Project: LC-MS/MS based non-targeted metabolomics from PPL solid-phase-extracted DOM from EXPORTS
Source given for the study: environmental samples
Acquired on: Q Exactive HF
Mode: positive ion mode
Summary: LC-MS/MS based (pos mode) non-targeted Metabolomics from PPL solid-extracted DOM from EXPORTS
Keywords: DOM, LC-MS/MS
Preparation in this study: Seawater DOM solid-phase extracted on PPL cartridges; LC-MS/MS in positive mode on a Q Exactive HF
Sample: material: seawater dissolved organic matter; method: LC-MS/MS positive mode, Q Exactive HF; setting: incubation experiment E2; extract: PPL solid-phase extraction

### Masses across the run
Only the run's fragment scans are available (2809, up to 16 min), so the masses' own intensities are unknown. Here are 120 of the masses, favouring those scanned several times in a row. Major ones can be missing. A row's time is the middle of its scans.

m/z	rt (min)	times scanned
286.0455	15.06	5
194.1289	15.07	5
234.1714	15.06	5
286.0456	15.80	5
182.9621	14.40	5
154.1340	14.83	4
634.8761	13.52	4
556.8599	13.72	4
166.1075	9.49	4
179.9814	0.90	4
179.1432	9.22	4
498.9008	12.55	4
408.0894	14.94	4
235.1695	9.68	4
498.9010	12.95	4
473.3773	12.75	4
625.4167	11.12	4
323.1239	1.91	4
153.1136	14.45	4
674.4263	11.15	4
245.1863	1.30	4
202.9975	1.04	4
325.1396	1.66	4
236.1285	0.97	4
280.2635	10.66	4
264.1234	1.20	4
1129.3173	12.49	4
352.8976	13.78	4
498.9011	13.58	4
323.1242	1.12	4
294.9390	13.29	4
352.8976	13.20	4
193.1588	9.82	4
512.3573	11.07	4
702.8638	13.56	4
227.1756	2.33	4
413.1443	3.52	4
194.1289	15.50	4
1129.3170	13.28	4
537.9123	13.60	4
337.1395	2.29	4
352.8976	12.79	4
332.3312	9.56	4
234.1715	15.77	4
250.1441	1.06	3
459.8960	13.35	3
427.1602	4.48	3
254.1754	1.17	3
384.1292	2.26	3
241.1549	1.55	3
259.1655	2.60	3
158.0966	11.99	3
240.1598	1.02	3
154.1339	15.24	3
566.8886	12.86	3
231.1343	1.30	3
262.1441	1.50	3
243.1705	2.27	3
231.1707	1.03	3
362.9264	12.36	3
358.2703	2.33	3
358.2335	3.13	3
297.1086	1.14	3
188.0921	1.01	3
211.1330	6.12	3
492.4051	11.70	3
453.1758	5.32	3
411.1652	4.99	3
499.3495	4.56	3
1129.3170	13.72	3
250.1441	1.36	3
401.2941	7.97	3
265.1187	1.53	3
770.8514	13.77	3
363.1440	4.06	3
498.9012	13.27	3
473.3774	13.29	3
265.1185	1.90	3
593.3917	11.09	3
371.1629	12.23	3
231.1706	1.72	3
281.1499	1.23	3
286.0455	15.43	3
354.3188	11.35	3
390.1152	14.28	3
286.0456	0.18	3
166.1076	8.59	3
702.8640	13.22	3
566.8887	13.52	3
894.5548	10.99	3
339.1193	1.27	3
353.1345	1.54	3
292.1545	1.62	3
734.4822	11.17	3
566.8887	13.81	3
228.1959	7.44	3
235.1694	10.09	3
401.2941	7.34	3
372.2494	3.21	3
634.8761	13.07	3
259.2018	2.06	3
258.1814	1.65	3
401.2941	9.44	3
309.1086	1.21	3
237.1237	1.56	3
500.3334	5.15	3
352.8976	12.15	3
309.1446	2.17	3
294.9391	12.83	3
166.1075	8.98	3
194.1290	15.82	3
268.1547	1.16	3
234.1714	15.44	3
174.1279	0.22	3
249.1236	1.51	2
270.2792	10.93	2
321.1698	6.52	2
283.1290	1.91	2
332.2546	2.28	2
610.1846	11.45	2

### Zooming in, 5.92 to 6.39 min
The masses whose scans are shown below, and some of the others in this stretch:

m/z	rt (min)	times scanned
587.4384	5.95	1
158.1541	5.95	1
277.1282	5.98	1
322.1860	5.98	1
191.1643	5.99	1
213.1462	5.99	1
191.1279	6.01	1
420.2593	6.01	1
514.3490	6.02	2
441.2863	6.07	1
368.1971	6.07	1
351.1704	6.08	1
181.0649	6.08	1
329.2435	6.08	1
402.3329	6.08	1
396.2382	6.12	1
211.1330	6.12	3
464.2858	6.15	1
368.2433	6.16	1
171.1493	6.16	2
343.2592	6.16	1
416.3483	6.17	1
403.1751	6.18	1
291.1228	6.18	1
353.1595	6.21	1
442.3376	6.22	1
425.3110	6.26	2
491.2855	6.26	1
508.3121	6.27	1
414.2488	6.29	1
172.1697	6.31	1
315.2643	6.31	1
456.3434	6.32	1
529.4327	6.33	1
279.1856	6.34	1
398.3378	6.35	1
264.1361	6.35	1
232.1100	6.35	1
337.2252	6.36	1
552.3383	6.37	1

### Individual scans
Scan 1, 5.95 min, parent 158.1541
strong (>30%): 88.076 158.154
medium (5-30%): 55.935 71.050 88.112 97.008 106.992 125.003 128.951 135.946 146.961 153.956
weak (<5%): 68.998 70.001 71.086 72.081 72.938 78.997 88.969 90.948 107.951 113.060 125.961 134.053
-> C9H20NO+; most likely C9H19NO as [M+H]+. No structure assigned.

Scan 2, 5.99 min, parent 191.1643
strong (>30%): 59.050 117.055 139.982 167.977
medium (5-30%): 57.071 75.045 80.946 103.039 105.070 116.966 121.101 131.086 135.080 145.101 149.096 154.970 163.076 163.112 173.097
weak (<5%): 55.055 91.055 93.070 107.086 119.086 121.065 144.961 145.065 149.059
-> C10H23O3+; most likely C10H22O3 as [M+H]+. No structure assigned. Much of the strong signal is not assigned to this ion.

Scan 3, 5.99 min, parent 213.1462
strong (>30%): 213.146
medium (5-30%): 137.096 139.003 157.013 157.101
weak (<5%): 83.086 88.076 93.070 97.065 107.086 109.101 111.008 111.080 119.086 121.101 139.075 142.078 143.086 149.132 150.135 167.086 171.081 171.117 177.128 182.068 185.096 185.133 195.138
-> Appears at about the same time as scan 2, and together they fit one molecule, C10H22O3, as [M+H]+ there and [M+Na]+ here. That would make the ion C10H22NaO3+.

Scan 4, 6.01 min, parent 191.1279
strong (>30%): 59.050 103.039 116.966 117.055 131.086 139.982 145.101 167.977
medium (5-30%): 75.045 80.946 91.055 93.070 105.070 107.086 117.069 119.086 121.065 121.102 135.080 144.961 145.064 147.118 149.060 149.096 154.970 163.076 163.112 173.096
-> C9H19O4+; most likely C9H18O4 as [M+H]+. No structure assigned.

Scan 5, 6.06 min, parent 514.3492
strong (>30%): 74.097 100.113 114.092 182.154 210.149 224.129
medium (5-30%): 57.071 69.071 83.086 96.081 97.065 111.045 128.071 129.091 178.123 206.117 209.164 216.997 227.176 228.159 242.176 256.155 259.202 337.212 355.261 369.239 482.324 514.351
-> Tentatively COC(=O)CCCCCNC(=O)CCCCCNC(=O)CCCCCNC(=O)CCCCC(=O)OC or a related isomer (C26H47N3O7, [M+H]+). Confidence 0.52. Likely class: Fatty Acyls.
Candidates for C26H47N3O7 [M+H]+, with the chance of each: COC(=O)CCCCCNC(=O)CCCCCNC(=O)CCCCCNC(=O)CCCCC(=O)OC 0.35; not listed 0.65
Fragment ions: 514.351: C26H48N3O7+ precursor; 482.324: C25H44N3O6+ (loss of CH4O); 369.239: C19H33N2O5+; 355.261: C19H35N2O4+; 259.202: C13H27N2O3+; 256.155: C13H22NO4+; 242.176: C13H24NO3+; 228.159: C12H22NO3+; 227.176: C12H23N2O2+; 224.129: C12H18NO3+; 210.149: C12H20NO2+; 206.117: C12H16NO2+; 182.154: C11H20NO+; 178.123: C11H16NO+; 129.091: C7H13O2+; 128.071: C6H10NO2+; 114.092: C6H12NO+; 111.045: C6H7O2+; 100.113: C6H14N+; 97.065: C6H9O+; 96.081: C6H10N+; 83.086: C6H11+; 74.097: C4H12N+; 69.071: C5H9+; 57.071: C4H9+

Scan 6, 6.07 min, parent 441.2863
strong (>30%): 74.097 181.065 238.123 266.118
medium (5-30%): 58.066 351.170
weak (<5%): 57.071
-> Fragments with one fitting formula: 74.097 C4H12N+, 58.066 C3H8N+. Candidate ion formulas, none certain: C25H37N4O3+ 0.37.

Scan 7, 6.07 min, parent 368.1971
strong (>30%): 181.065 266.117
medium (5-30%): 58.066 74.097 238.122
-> Tentative composition C21H26N3O3+. Confidence 0.80.
Fragment ions: 266.117: C17H16NO2+; 238.122: C16H16NO+; 181.065: C13H9O+; 74.097: C4H12N+; 58.066: C3H8N+

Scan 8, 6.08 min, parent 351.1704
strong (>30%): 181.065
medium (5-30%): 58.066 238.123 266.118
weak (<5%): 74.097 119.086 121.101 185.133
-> Tentative composition C21H23N2O3+. Confidence 0.80.
Fragment ions: 266.118: C17H16NO2+ (loss of C4H7NO); 238.123: C16H16NO+; 181.065: C13H9O+; 58.066: C3H8N+

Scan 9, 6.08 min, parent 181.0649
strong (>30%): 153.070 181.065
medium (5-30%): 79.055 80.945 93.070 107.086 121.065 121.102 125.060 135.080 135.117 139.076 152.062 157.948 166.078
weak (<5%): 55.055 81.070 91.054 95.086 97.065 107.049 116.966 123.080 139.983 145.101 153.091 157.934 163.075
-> Tentative composition C13H9O+.

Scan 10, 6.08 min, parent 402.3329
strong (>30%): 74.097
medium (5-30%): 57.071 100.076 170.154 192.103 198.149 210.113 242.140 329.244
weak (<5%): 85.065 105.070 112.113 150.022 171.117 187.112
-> Fragments with one fitting formula: 170.154 C10H20NO+, 100.076 C5H10NO+, 74.097 C4H12N+. Candidate ion formulas, none certain: C21H44N3O4+ 0.16.

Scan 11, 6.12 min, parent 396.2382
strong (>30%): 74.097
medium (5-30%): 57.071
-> Tentative composition C21H34NO6+. A better scan would help confirm this. Confidence 0.81.
Fragment ions: 74.097: C4H12N+; 57.071: C4H9+

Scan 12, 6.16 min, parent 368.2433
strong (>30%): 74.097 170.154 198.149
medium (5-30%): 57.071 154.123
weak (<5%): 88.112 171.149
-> Tentative composition C20H34NO5+. Confidence 0.62.
Fragment ions: 198.149: C11H20NO2+; 170.154: C10H20NO+; 154.123: C9H16NO+; 74.097: C4H12N+; 57.071: C4H9+

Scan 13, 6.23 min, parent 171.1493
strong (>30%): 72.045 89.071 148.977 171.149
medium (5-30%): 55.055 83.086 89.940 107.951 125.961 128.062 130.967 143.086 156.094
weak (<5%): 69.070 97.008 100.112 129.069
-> [M+H]+ of C9H18N2O; best candidate, uncertain: 3-Cyclohexyl-1,1-dimethylurea, CN(C)C(=O)NC1CCCCC1. Confidence 0.55.
Candidates for C9H18N2O [M+H]+, with the chance of each: 3-Cyclohexyl-1,1-dimethylurea, CN(C)C(=O)NC1CCCCC1 0.55; not listed 0.45
Fragment ions: 171.149: C9H19N2O+ precursor; 89.071: C3H9N2O+ (loss of C6H10); 83.086: C6H11+ (loss of C3H8N2O); 72.045: C3H6NO+ (loss of C6H13N); 69.070: C5H9+; 55.055: C4H7+

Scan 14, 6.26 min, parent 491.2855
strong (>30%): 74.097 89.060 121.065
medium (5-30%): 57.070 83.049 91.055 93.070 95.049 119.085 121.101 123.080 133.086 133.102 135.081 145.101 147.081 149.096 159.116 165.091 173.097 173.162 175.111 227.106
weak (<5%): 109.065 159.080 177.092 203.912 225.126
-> Likely OCCOCCOCCOCCOCCOCCOCCOCCOCCOc1ccccc1 (C24H42O10, [M+H]+). Confidence 0.71.
Candidates for C24H42O10 [M+H]+, with the chance of each: OCCOCCOCCOCCOCCOCCOCCOCCOCCOc1ccccc1 0.71; not listed 0.29
Fragment ions: 177.092: C11H13O2+; 173.097: C12H13O+; 165.091: C10H13O2+ (piece *CCOCCOc1ccccc1); 149.096: C10H13O+; 147.081: C10H11O+; 145.101: C11H13+; 135.081: C9H11O+; 133.102: C10H13+; 133.086: C6H13O3+ (piece *CCOCCOCCO); 123.080: C8H11O+ (piece *CCOc1ccccc1); 121.101: C9H13+; 121.065: C8H9O+ (piece *CCOc1ccccc1); 119.085: C9H11+; 109.065: C7H9O+ (piece *COc1ccccc1); 95.049: C6H7O+ (piece *Oc1ccccc1); 93.070: C7H9+; 91.055: C7H7+; 89.060: C4H9O2+ (piece *CCOCCO); 83.049: C5H7O+; 57.070: C4H9+

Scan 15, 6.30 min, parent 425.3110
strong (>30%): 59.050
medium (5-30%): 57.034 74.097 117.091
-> Tentatively CC(O)COCC(C)OCC(C)OCC(C)OCC(C)OCC(C)OCC(C)O or a related isomer (C21H44O8, [M+H]+). Confidence 0.52.
Fragment ions: 117.091: C6H13O2+; 59.050: C3H7O+; 57.034: C3H5O+

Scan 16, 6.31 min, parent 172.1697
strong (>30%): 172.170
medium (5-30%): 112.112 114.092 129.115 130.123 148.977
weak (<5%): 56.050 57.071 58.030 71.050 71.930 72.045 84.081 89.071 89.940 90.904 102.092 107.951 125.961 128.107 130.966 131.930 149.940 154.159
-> The ion is C10H22NO+. Confidence 0.98.
Fragment ions: 172.170: C10H22NO+ precursor; 154.159: C10H20N+ (loss of H2O); 130.123: C7H16NO+ (loss of C3H6); 128.107: C7H14NO+ (loss of C3H8); 114.092: C6H12NO+ (loss of C4H10); 112.112: C7H14N+ (loss of C3H8O); 102.092: C5H12NO+ (loss of C5H10); 84.081: C5H10N+ (loss of C5H12O); 72.045: C3H6NO+; 71.050: C4H7O+; 58.030: C2H4NO+; 57.071: C4H9+; 56.050: C3H6N+

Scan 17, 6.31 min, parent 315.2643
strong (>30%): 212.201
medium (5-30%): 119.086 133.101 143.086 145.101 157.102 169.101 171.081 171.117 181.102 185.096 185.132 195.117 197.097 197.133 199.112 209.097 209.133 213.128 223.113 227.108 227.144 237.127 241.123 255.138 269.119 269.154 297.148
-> C17H35N2O3+; most likely C17H34N2O3 as [M+H]+. No structure assigned. A better scan would help confirm this. Confidence 0.71.
Candidates for C17H34N2O3 [M+H]+, with the chance of each: 2-[3-(decanoylamino)propyl-dimethylazaniumyl]acetate, CCCCCCCCCC(=O)NCCC[N+](C)(C)CC(=O)[O-] 0.37; not listed 0.63
Fragment ions: 212.201: C13H26NO+; 171.117: C13H15+; 169.101: C13H13+; 157.102: C12H13+; 145.101: C11H13+; 143.086: C11H11+; 133.101: C10H13+; 119.086: C9H11+

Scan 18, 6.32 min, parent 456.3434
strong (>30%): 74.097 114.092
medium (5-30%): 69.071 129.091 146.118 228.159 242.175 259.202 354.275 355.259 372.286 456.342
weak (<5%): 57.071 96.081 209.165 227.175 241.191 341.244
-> C24H46N3O5+; most likely C24H45N3O5 as [M+H]+. No structure assigned. Confidence 0.76. Likely class: Fatty Acyls.
Fragment ions: 456.342: C24H46N3O5+ precursor; 355.259: C19H35N2O4+; 354.275: C19H36N3O3+; 341.244: C18H33N2O4+; 259.202: C13H27N2O3+; 242.175: C13H24NO3+; 241.191: C13H25N2O2+; 228.159: C12H22NO3+; 227.175: C12H23N2O2+; 209.165: C12H21N2O+; 146.118: C7H16NO2+; 129.091: C7H13O2+; 114.092: C6H12NO+; 96.081: C6H10N+; 74.097: C4H12N+; 69.071: C5H9+; 57.071: C4H9+

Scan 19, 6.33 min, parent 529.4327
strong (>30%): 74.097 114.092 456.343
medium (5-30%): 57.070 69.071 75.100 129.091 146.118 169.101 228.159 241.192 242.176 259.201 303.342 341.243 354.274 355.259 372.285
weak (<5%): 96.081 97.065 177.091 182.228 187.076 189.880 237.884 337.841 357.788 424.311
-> Fragments with one fitting formula: 146.118 C7H16NO2+, 129.091 C7H13O2+, 114.092 C6H12NO+, 74.097 C4H12N+, 57.070 C4H9+.

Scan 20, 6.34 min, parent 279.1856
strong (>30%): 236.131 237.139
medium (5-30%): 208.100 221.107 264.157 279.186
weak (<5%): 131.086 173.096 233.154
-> C19H23N2+; most likely C19H22N2 as [M+H]+. No structure assigned. Confidence 0.88.
Candidates for C19H22N2 [M+H]+, with the chance of each: CCN(c1ccc(-c2cc3ccccc3[nH]2)cc1)C(C)C (in silico) 0.10; not listed 0.90
Fragment ions: 279.186: C19H23N2+ precursor; 237.139: C16H17N2+ (loss of C3H6); 236.131: C16H16N2+•; 221.107: C15H13N2+ (loss of C4H10); 208.100: C14H12N2+•

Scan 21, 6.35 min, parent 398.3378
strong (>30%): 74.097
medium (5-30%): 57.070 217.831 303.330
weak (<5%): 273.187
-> Fragments with one fitting formula: 74.097 C4H12N+, 57.070 C4H9+. Candidate ion formulas, none certain: C22H44N3O3+ 0.42.

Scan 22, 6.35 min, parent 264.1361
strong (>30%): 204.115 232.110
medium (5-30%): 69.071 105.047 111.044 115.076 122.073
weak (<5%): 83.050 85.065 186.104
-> Tentative composition C12H23ClNO3+. Confidence 0.60.
Fragment ions: 232.110: C11H19ClNO2+ (loss of CH4O); 204.115: C10H19ClNO+ (loss of C2H4O2); 122.073: C5H13ClN+; 115.076: C6H11O2+; 111.044: C6H7O2+; 105.047: C5H10Cl+; 85.065: C5H9O+; 69.071: C5H9+

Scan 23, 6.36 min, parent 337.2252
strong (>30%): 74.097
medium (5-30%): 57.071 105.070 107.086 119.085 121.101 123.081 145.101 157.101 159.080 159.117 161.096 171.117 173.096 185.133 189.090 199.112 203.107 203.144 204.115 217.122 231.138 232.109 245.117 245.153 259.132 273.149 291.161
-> Fragments with one fitting formula: 173.096 C12H13O+, 171.117 C13H15+, 145.101 C11H13+, 123.081 C8H11O+, 121.101 C9H13+, 119.085 C9H11+, 107.086 C8H11+, 105.070 C8H9+, 74.097 C4H12N+.

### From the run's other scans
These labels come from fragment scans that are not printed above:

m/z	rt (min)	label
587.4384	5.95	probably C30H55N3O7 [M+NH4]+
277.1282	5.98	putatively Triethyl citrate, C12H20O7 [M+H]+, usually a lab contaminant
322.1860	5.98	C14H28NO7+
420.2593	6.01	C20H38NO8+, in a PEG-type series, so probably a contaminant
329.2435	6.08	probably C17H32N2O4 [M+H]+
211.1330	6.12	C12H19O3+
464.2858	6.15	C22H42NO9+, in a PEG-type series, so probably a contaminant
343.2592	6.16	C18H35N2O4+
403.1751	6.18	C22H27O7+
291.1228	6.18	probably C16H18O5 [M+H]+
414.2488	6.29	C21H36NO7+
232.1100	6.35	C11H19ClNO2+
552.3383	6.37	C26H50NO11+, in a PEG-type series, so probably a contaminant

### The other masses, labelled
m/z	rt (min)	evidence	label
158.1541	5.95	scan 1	probably C9H19NO [M+H]+
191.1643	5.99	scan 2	probably C10H22O3 [M+H]+ (the spectrum may be mixed)
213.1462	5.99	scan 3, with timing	probably [M+Na]+ of the molecule that gives 191.1643 (C10H22O3)
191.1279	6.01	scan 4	probably C9H18O4 [M+H]+
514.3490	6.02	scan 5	tentatively COC(=O)CCCCCNC(=O)CCCCCNC(=O)CCCCCNC(=O)CCCCC(=O)OC or an isomer, C26H47N3O7 [M+H]+, usually a lab contaminant
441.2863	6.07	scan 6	unknown
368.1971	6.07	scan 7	tentatively C21H26N3O3+
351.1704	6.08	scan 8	tentatively C21H23N2O3+
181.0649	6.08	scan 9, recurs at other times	tentatively C13H9O+ (perhaps background, or a peak's tail)
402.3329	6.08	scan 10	unknown
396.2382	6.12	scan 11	tentatively C21H34NO6+
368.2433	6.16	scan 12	tentatively C20H34NO5+
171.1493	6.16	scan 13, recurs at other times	tentatively 3-Cyclohexyl-1,1-dimethylurea, C9H18N2O [M+H]+ (perhaps background, or a peak's tail)
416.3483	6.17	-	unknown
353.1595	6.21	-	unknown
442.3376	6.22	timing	probably [M+NH4]+ of the molecule that gives 425.3110 (tentatively CC(O)COCC(C)OCC(C)OCC(C)OCC(C)OCC(C)OCC(C)O or an isomer), usually a lab contaminant
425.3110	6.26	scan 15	tentatively CC(O)COCC(C)OCC(C)OCC(C)OCC(C)OCC(C)OCC(C)O or an isomer, C21H44O8 [M+H]+, usually a lab contaminant
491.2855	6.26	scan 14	likely OCCOCCOCCOCCOCCOCCOCCOCCOCCOc1ccccc1, C24H42O10 [M+H]+, usually a lab contaminant
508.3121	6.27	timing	probably [M+NH4]+ of the molecule that gives 491.2855 (likely OCCOCCOCCOCCOCCOCCOCCOCCOCCOc1ccccc1), usually a lab contaminant
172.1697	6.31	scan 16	C10H22NO+
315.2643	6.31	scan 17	probably C17H34N2O3 [M+H]+
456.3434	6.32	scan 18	probably C24H45N3O5 [M+H]+
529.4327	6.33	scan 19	unknown
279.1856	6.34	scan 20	probably C19H22N2 [M+H]+
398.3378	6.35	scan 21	unknown
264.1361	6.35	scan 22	tentatively C12H23ClNO3+
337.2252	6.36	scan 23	unknown

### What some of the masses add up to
- At 5.99 min, 2 masses probably come from one molecule, C10H22O3: 191.1643 [M+H]+ and 213.1462 [M+Na]+.
- At 6.26 min, 2 masses probably come from one molecule, tentatively CC(O)COCC(C)OCC(C)OCC(C)OCC(C)OCC(C)OCC(C)O or an isomer (C21H44O8), usually a lab contaminant: 425.3110 [M+H]+ and 442.3376 [M+NH4]+.
- At 6.26 min, 2 masses probably come from one molecule, likely OCCOCCOCCOCCOCCOCCOCCOCCOCCOc1ccccc1 (C24H42O10), usually a lab contaminant: 491.2855 [M+H]+ and 508.3121 [M+NH4]+.